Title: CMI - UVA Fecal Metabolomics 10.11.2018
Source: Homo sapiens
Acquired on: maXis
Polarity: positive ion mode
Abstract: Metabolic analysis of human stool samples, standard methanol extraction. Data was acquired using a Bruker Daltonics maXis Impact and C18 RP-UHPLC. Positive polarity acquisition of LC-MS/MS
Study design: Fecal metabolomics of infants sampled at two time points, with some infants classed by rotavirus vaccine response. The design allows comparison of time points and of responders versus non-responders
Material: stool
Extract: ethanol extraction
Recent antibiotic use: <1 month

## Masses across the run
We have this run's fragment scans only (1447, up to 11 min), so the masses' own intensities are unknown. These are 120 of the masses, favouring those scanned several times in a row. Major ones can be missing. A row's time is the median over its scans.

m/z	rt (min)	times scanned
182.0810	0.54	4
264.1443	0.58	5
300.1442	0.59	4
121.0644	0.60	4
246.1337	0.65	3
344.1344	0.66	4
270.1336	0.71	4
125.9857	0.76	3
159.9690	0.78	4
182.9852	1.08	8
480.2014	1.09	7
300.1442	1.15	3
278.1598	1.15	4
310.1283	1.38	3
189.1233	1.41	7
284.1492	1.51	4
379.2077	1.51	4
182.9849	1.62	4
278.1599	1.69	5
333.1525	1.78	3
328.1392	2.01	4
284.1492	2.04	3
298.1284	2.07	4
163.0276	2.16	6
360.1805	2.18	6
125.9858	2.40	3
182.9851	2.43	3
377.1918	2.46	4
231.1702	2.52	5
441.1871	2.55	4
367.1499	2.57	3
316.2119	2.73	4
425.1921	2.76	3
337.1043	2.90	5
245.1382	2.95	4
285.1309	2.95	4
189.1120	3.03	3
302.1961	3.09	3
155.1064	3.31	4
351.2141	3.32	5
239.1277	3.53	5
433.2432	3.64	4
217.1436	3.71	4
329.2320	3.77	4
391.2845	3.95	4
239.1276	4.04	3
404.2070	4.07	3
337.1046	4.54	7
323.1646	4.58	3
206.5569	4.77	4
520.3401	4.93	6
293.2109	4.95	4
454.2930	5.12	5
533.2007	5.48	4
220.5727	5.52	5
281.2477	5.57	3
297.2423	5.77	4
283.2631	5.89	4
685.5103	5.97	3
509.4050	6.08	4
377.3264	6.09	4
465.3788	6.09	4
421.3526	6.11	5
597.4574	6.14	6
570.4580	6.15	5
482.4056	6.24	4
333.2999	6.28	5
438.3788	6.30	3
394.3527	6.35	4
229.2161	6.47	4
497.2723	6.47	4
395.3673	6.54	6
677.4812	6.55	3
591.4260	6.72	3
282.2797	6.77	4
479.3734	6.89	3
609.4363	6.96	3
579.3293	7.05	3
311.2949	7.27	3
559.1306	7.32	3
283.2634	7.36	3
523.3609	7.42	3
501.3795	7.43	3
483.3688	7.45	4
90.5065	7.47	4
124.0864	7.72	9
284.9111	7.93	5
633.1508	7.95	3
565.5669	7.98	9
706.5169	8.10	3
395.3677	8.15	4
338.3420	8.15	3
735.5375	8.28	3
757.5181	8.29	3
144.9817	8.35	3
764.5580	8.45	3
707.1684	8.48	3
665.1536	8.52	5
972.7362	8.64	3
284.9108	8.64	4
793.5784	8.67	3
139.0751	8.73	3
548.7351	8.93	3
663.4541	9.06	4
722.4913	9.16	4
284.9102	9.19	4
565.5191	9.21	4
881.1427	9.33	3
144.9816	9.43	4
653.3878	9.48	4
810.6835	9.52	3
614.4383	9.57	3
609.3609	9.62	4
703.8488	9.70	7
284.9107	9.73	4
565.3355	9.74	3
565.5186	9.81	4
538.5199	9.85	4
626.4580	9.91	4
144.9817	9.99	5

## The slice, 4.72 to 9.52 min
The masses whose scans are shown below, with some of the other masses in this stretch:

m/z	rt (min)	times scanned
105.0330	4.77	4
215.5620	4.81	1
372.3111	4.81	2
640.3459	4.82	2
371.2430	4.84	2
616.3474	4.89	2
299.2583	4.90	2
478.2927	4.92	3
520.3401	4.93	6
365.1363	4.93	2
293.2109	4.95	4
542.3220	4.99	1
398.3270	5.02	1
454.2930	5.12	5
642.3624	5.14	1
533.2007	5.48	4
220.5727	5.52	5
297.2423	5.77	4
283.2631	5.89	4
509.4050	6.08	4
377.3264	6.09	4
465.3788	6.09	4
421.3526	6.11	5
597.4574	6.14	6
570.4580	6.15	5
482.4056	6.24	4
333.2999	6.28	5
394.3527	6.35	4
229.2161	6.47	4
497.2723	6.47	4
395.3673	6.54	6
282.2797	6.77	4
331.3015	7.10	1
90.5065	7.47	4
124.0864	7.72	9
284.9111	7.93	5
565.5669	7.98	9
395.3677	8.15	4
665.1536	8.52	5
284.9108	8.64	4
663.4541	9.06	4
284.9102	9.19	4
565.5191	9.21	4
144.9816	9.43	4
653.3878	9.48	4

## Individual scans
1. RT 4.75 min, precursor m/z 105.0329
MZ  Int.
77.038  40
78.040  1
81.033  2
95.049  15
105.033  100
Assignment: Mass differences fit CO to 77.038. Low-mass fragments fit 77.038 C6H5+.

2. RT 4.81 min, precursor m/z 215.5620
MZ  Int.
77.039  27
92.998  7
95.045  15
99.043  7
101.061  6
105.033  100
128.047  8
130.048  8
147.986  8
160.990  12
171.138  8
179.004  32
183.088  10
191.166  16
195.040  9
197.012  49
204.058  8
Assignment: Not annotated.

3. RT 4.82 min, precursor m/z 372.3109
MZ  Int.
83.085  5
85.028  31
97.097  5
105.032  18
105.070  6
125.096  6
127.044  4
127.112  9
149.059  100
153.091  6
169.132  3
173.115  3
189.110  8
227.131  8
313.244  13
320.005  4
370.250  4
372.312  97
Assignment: Low-mass fragments fit 125.096 C8H13O+, 83.085 C6H11+.

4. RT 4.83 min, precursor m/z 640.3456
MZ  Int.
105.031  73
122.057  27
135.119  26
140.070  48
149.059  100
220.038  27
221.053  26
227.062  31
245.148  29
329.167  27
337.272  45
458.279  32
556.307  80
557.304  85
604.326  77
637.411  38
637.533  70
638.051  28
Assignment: The ion is C29H55NO12P+. A better scan would help confirm this.

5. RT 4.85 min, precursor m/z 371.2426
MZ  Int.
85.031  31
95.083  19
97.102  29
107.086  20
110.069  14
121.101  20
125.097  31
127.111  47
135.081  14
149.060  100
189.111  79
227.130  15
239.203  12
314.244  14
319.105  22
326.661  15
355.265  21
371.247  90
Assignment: Low-mass fragments fit 127.111 C8H15O+, 121.101 C9H13+.

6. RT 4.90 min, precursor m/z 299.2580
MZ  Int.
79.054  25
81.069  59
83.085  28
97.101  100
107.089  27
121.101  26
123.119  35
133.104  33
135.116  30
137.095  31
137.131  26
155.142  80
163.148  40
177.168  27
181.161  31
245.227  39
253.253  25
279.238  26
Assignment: The ion is C18H35O3+.

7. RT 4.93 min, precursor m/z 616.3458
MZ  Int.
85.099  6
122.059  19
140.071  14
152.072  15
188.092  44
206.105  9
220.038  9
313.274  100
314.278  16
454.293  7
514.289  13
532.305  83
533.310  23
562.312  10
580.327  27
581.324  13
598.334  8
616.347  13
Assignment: Likely formula C27H54NO12P ([M+H]+, ion C27H55NO12P+).
Ranked candidates for C27H54NO12P [M+H]+: CCCCCCCCCCCCCCCC(=O)OCC(O)COP(=O)(O)OCCNCC1(O)OCC(O)C(O)C1O, p=34%; CCCCCCCCCCCCCCCC(=O)OC(CO)COP(=O)(O)OCCNCC1(O)OCC(O)C(O)C1O, p=12%; none of these, p=54%
Peak assignments: 122.059: C7H8NO+; 140.071: C7H10NO2+; 188.092: C8H14NO4+; 313.274: C22H35N+•; 562.312: C27H49NO9P+ loss of 3 H2O; 598.334: C27H53NO11P+ loss of H2O; 616.347: precursor

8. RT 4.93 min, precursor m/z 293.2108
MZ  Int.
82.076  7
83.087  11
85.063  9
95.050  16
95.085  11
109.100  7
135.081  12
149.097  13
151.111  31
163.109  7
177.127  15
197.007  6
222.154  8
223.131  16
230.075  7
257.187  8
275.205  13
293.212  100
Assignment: Low-mass fragments fit 95.085 C7H11+.

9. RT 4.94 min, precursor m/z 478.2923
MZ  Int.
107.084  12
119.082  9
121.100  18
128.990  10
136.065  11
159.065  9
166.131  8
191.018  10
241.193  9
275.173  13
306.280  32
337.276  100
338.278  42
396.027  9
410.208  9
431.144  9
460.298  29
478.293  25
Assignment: Ion formula probably C23H45NO7P+.

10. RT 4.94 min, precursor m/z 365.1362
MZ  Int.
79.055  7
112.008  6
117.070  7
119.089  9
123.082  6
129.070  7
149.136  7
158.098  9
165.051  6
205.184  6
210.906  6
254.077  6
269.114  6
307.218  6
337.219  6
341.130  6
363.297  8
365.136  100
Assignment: Ion formula probably C20H22NaO5+. A better scan would help confirm this.

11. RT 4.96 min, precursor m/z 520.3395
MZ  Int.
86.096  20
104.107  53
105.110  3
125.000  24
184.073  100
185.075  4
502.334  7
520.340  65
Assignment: Level 3: LPC 18:2 | C26H50NO7P | [M+H]+. Double-bond position and branching are not determined.
Peak assignments: 86.096: C5H12N+; 104.107: C5H14NO+; 125.000: C2H6O4P+; 184.073: C5H15NO4P+; 520.340: precursor

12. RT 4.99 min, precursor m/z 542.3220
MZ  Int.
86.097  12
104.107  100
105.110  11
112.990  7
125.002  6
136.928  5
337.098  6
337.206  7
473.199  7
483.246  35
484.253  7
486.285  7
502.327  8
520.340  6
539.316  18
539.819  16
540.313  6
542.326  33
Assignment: Comes out with scan 11, and together they fit one molecule, C26H50NO7P, as [M+H]+ there and [M+Na]+ here. Tentatively the lipid LPC 18:2 (C26H50NO7P, [M+Na]+). A better scan would help confirm this.
Peak assignments: 86.097: C5H12N+; 104.107: C5H14NO+; 483.246: C23H41NaO7P+ loss of C3H9N; 502.327: C26H49NO6P+ loss of HNaO; 542.326: precursor

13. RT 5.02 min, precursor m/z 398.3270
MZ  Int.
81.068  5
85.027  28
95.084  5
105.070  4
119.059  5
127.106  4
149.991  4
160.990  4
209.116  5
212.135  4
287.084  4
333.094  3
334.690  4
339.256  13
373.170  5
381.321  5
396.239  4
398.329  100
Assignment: Low-mass fragments fit 105.070 C8H9+.

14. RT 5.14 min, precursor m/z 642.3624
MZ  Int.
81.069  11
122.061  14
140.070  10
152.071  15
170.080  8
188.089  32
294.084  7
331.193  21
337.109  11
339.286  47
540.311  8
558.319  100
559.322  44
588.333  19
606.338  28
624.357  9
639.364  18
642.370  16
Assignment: Mass differences fit 2 H2O to 606.338. Low-mass fragments fit 140.070 C7H10NO2+.

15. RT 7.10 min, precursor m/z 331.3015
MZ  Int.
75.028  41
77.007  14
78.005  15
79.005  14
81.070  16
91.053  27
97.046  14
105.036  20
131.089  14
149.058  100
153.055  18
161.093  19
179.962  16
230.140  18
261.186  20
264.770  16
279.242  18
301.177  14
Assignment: Low-mass fragments fit 91.053 C7H7+. Often a marker: 91.053 (benzyl or tropylium); isomers are possible.

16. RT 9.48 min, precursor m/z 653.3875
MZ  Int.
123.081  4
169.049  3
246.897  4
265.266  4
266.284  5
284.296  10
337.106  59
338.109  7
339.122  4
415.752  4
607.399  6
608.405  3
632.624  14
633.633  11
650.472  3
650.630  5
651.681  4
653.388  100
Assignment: Ion formula probably C35H57O11+. A better scan would help confirm this.
Peak assignments: 169.049: C8H9O4+; 337.106: C20H17O5+; 339.122: C20H19O5+; 653.388: precursor

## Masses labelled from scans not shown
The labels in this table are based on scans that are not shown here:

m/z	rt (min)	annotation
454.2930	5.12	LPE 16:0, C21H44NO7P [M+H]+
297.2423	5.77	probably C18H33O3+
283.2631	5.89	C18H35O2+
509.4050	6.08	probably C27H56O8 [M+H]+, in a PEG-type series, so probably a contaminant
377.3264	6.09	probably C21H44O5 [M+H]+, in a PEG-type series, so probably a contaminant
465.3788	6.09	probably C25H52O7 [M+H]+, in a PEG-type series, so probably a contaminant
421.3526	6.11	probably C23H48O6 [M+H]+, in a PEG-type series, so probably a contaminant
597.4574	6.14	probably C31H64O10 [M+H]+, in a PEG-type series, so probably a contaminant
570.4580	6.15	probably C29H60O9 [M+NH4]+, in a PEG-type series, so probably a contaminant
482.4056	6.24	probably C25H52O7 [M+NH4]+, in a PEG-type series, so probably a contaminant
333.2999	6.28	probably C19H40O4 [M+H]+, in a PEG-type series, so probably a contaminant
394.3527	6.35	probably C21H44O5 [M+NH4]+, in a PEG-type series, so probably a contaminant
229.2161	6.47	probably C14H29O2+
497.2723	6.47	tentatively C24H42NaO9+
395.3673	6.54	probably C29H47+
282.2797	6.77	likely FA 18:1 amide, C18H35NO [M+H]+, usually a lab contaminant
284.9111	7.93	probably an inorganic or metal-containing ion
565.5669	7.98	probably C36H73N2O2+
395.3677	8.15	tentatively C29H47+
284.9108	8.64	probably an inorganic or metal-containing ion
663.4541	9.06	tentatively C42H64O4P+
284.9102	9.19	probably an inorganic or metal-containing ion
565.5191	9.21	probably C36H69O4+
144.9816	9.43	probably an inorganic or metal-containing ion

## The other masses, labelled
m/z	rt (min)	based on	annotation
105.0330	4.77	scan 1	no label
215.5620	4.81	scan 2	no label
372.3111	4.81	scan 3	no label
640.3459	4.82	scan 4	probably C29H55NO12P+
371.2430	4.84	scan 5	no label
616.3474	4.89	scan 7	probably C27H54NO12P [M+H]+
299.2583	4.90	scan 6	probably C18H35O3+
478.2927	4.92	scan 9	tentatively C23H45NO7P+
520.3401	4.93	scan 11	LPC 18:2, C26H50NO7P [M+H]+
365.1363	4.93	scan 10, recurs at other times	tentatively C20H22NaO5+ (perhaps background, or a peak's tail)
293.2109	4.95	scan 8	no label
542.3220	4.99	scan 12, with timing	probably [M+Na]+ of the molecule that gives 520.3401 (LPC 18:2)
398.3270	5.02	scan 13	no label
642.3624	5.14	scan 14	no label
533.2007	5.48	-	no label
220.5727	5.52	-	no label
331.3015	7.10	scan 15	no label
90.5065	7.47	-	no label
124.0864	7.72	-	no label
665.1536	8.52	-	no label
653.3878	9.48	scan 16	tentatively C35H57O11+

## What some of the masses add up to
- At 4.93 min, 2 masses probably come from one molecule, LPC 18:2 (C26H50NO7P): 520.3401 [M+H]+ and 542.3220 [M+Na]+.